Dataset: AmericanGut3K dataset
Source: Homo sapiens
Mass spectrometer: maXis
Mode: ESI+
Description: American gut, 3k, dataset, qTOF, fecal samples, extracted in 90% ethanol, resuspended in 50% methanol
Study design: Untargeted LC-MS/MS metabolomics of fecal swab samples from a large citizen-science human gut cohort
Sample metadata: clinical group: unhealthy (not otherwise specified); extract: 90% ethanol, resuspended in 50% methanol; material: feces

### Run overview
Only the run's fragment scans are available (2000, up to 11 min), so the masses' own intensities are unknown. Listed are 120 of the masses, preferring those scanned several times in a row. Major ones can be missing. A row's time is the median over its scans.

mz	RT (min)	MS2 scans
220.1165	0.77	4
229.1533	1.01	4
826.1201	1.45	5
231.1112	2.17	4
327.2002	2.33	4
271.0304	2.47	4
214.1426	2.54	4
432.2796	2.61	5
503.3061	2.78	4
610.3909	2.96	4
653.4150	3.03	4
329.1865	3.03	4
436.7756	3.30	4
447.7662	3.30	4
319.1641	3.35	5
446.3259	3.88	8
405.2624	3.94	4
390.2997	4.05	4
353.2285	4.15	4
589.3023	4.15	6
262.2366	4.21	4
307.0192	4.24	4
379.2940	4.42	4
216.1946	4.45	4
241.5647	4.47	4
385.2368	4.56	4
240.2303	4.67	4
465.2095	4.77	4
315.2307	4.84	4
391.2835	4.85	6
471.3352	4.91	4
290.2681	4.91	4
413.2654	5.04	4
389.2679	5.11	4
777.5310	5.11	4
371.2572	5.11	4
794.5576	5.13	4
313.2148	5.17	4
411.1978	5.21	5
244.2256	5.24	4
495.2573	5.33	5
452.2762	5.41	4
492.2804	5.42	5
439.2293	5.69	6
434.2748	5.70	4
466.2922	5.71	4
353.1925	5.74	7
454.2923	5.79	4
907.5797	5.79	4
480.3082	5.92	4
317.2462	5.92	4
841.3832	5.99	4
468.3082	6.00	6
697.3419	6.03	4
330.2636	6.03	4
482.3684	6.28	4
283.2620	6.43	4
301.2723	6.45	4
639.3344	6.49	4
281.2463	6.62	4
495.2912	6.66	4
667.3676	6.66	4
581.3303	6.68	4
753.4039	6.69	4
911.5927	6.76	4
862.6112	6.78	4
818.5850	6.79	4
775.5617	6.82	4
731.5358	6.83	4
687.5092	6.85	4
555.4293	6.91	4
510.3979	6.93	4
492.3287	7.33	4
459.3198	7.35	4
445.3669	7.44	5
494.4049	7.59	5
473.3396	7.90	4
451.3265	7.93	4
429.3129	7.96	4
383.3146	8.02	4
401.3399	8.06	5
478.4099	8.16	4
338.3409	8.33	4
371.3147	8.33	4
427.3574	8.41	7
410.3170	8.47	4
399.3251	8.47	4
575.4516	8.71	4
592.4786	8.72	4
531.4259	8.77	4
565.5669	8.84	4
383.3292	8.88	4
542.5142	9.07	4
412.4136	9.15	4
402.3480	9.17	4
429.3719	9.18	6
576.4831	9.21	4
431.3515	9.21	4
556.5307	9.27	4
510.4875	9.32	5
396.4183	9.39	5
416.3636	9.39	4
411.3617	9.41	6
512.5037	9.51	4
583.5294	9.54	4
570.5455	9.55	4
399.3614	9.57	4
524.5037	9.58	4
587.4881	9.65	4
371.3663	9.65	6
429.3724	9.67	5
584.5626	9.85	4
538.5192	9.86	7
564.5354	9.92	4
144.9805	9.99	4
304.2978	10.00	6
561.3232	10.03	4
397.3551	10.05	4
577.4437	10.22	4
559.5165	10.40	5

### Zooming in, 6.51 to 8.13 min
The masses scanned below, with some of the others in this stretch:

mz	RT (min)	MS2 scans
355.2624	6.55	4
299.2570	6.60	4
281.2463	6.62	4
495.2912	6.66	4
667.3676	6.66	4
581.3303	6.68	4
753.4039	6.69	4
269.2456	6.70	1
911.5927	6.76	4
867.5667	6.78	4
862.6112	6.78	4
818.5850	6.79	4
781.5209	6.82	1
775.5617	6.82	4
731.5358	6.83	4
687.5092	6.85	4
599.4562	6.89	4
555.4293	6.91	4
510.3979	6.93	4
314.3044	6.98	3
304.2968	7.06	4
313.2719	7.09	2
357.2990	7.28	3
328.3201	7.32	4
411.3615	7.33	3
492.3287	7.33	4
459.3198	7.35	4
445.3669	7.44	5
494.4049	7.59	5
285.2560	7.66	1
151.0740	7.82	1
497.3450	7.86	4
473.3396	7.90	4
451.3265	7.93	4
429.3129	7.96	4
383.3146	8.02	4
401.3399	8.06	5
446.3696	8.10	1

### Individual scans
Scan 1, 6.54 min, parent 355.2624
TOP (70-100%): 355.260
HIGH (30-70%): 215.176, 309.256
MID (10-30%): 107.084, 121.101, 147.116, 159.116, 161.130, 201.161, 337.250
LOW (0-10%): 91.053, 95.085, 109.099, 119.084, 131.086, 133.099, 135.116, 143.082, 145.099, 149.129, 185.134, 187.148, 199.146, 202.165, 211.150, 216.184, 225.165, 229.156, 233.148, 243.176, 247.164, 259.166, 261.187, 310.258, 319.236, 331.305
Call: Composition C24H35O2+; not identified further. Likely class: Steroids and steroid derivatives.
Fragment ions:
  91.053: C7H7+
  95.085: C7H11+
  107.084: C8H11+
  109.099: C8H13+
  119.084: C9H11+
  121.101: C9H13+
  133.099: C10H13+
  135.116: C10H15+
  145.099: C11H13+
  147.116: C11H15+
  159.116: C12H15+
  161.130: C12H17+
  199.146: C15H19+
  201.161: C15H21+
  215.176: C16H23+
  229.156: C16H21O+
  259.166: C17H23O2+ (C7H12 lost)
  309.256: C23H33+ (CH2O2 lost)
  337.250: C24H33O+ (H2O lost)
  355.260: C24H35O2+ precursor

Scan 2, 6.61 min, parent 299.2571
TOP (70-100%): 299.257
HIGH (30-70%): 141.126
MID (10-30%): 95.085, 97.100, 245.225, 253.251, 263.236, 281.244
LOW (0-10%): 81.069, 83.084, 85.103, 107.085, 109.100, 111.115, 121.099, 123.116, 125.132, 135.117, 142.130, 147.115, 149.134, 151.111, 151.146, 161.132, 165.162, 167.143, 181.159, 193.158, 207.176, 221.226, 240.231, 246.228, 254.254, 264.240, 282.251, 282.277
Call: Composition C18H35O3+; not identified further.
Fragment ions:
  81.069: C6H9+
  83.084: C6H11+
  95.085: C7H11+
  97.100: C7H13+
  107.085: C8H11+
  109.100: C8H13+
  111.115: C8H15+
  123.116: C9H15+
  125.132: C9H17+
  135.117: C10H15+
  141.126: C9H17O+
  147.115: C11H15+
  151.111: C10H15O+
  151.146: C11H19+
  161.132: C12H17+
  165.162: C12H21+
  167.143: C11H19O+
  221.226: C16H29+ (C2H6O3 lost)
  245.225: C18H29+ (3 H2O lost)
  253.251: C17H33O+ (CH2O2 lost)
  263.236: C18H31O+ (2 H2O lost)
  281.244: C18H33O2+ (H2O lost)
  299.257: C18H35O3+ precursor

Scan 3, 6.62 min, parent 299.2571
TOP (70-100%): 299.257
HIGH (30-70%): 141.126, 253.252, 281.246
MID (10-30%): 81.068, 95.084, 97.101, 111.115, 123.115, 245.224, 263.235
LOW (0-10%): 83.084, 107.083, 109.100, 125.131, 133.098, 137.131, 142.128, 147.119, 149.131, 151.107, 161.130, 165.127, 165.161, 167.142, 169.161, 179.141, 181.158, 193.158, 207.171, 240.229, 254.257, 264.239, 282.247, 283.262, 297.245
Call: Composition C18H35O3+; not identified further. Likely class: Fatty Acyls.
Fragment ions:
  81.068: C6H9+
  83.084: C6H11+
  95.084: C7H11+
  97.101: C7H13+
  109.100: C8H13+
  111.115: C8H15+
  123.115: C9H15+
  125.131: C9H17+
  137.131: C10H17+
  141.126: C9H17O+
  149.131: C11H17+
  161.130: C12H17+
  167.142: C11H19O+
  181.158: C12H21O+
  245.224: C18H29+ (3 H2O lost)
  253.252: C17H33O+ (CH2O2 lost)
  263.235: C18H31O+ (2 H2O lost)
  281.246: C18H33O2+ (H2O lost)
  299.257: C18H35O3+ precursor

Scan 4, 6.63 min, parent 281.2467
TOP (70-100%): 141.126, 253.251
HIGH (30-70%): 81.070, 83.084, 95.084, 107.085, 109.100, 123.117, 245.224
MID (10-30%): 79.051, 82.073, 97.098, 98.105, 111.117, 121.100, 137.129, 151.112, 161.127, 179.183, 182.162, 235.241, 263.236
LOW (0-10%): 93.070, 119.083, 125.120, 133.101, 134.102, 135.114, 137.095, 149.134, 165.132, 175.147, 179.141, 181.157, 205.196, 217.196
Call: Composition C18H33O2+; not identified further.
Fragment ions:
  81.070: C6H9+
  83.084: C6H11+
  93.070: C7H9+
  95.084: C7H11+
  107.085: C8H11+
  109.100: C8H13+
  111.117: C8H15+
  119.083: C9H11+
  121.100: C9H13+
  123.117: C9H15+
  133.101: C10H13+
  137.095: C9H13O+
  141.126: C9H17O+
  179.141: C12H19O+
  181.157: C12H21O+
  235.241: C17H31+ (CH2O2 lost)
  245.224: C18H29+ (2 H2O lost)
  253.251: C17H33O+ (CO lost)
  263.236: C18H31O+ (H2O lost)

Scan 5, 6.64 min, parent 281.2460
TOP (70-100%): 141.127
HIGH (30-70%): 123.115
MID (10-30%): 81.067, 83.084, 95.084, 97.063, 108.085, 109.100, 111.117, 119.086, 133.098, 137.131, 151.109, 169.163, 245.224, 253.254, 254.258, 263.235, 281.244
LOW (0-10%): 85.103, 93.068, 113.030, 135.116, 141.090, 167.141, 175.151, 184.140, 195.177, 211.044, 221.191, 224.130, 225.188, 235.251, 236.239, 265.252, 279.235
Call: Composition C18H33O2+; not identified further.
Fragment ions:
  83.084: C6H11+
  95.084: C7H11+
  97.063: C6H9O+
  109.100: C8H13+
  111.117: C8H15+
  123.115: C9H15+
  135.116: C10H15+
  137.131: C10H17+
  141.090: C8H13O2+
  141.127: C9H17O+
  167.141: C11H19O+
  245.224: C18H29+ (2 H2O lost)
  263.235: C18H31O+ (H2O lost)
  281.244: C18H33O2+ precursor

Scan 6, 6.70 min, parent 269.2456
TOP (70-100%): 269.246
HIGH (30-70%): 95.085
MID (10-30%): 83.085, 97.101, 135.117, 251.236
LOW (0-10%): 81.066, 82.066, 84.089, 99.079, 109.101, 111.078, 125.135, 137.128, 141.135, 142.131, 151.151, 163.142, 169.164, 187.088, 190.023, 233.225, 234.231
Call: A weak lead: FA 17:1, C17H32O2, [M+H]+.
Fragment ions:
  83.085: C6H11+
  95.085: C7H11+
  97.101: C7H13+
  99.079: C6H11O+
  109.101: C8H13+
  111.078: C7H11O+
  233.225: C17H29+ (2 H2O lost)
  251.236: C17H31O+ (H2O lost)
  269.246: C17H33O2+ precursor

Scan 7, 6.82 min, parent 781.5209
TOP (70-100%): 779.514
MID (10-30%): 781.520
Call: Ion formula probably C38H78NaO14+. This ion alone may not settle the call.

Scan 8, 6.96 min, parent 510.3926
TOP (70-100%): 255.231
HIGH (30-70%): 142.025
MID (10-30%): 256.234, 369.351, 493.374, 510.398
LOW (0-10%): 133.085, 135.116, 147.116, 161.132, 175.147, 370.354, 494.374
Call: Ion formula probably C26H57NO6P+. This scan alone may not settle the call.
Fragment ions:
  142.025: C2H9NO4P+
  147.116: C11H15+
  161.132: C12H17+
  255.231: C16H31O2+

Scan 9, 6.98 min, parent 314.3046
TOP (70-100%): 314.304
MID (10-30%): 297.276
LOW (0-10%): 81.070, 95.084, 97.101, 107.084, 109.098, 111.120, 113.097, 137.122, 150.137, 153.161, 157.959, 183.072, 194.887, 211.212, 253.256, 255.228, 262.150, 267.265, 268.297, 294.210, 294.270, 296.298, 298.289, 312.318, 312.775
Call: Composition C19H40NO2+; not identified further.
Fragment ions:
  81.070: C6H9+
  95.084: C7H11+
  97.101: C7H13+
  107.084: C8H11+
  255.228: C16H31O2+ (C3H9N lost)
  267.265: C18H35O+ (CH5NO lost)
  268.297: C18H38N+ (CH2O2 lost)
  297.276: C19H37O2+ (NH3 lost)
  314.304: C19H40NO2+ precursor

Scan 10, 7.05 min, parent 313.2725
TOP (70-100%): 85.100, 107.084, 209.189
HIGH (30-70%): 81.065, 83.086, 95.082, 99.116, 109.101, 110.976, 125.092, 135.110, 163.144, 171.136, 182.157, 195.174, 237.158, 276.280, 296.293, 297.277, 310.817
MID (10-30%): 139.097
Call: Ion formula probably C19H37O3+.

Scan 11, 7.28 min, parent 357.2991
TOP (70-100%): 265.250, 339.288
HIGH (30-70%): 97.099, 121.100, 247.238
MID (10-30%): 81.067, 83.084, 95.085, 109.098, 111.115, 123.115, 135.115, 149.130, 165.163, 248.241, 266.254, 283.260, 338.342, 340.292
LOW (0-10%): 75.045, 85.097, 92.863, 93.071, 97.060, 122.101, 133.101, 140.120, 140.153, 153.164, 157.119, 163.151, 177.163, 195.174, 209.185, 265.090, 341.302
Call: Tentative: MG 18:1 (C21H40O4, [M+H]+). Compound class: monoacylglycerol.
Fragment ions:
  75.045: C3H7O2+
  83.084: C6H11+
  95.085: C7H11+
  111.115: C8H15+
  121.100: C9H13+
  123.115: C9H15+
  135.115: C10H15+
  149.130: C11H17+
  165.163: C12H21+
  177.163: C13H21+
  247.238: C18H31+
  265.250: C18H33O+ (C3H8O3 lost)
  283.260: C18H35O2+ (C3H6O2 lost)
  339.288: C21H39O3+ (H2O lost)

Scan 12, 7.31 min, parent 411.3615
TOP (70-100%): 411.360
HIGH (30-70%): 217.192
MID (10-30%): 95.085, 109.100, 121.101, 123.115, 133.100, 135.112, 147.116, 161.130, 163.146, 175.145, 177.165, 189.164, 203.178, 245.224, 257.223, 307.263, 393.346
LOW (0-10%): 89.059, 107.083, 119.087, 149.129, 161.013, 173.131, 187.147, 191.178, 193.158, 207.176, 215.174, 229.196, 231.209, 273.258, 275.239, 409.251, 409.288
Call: Composition C29H47O+; not identified further.
Fragment ions:
  95.085: C7H11+
  107.083: C8H11+
  109.100: C8H13+
  121.101: C9H13+
  123.115: C9H15+
  133.100: C10H13+
  147.116: C11H15+
  161.130: C12H17+
  163.146: C12H19+
  173.131: C13H17+
  175.145: C13H19+
  187.147: C14H19+
  191.178: C14H23+
  193.158: C13H21O+
  203.178: C15H23+
  217.192: C16H25+
  231.209: C17H27+
  245.224: C18H29+
  257.223: C19H29+
  393.346: C29H45+ (H2O lost)
  411.360: C29H47O+ precursor

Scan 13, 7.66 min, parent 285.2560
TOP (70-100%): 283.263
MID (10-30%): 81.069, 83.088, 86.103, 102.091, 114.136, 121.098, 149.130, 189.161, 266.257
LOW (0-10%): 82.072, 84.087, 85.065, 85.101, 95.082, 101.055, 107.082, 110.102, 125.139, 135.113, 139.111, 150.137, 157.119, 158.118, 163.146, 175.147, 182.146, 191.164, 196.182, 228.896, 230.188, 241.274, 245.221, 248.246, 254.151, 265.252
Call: By mass alone: 85.101 C6H13+, 81.069 C6H9+.

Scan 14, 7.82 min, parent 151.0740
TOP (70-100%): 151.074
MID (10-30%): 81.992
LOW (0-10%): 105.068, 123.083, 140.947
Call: Composition C9H11O2+; not identified further. This scan alone may not settle the call.

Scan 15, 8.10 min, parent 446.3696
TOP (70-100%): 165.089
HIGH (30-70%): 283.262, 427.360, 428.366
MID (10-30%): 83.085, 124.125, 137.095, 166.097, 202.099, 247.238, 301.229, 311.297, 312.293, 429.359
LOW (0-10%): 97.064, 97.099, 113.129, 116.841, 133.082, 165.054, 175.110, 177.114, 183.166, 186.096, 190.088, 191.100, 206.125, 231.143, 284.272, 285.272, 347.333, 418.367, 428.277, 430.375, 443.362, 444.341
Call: Ion formula probably C29H49O3+. What was isolated is the M+1 isotope of that ion.

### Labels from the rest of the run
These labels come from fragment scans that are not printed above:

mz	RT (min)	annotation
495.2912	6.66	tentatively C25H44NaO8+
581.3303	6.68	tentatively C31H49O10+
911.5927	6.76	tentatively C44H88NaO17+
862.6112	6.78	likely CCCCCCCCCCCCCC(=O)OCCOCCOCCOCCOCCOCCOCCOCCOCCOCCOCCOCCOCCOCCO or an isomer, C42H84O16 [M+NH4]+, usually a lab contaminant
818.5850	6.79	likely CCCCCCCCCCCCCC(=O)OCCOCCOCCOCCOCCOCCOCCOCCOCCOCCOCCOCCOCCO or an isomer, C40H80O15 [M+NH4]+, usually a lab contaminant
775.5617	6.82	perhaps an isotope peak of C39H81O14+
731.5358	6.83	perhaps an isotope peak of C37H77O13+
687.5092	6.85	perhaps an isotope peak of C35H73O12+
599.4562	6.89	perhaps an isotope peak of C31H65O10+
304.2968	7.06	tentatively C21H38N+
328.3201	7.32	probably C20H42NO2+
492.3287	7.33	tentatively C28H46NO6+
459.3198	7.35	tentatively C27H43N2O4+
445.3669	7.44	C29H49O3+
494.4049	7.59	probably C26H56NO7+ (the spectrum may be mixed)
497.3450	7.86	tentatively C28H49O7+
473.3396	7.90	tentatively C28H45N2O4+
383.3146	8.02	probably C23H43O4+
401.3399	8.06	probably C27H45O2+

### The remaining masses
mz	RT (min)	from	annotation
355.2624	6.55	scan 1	C24H35O2+
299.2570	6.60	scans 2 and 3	C18H35O3+
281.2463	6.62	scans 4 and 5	C18H33O2+
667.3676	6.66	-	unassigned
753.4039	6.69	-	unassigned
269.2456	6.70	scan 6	tentatively FA 17:1, C17H32O2 [M+H]+
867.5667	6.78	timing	probably [M+Na]+ of the molecule that gives 862.6112 (C42H84O16), usually a lab contaminant
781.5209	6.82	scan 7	tentatively C38H78NaO14+
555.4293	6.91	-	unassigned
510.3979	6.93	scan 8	tentatively C26H57NO6P+
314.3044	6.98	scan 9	C19H40NO2+
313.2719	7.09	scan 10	tentatively C19H37O3+
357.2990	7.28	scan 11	tentatively MG 18:1 or an isomer, C21H40O4 [M+H]+
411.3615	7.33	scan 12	C29H47O+
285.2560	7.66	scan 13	unassigned
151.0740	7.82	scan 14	probably C9H11O2+
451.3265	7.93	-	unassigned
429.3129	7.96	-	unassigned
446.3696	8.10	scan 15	perhaps an isotope peak of C29H49O3+

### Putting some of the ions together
- At 6.78 min, 2 masses probably come from one molecule, likely CCCCCCCCCCCCCC(=O)OCCOCCOCCOCCOCCOCCOCCOCCOCCOCCOCCOCCOCCOCCO or an isomer (C42H84O16), usually a lab contaminant: 862.6112 [M+NH4]+ and 867.5667 [M+Na]+.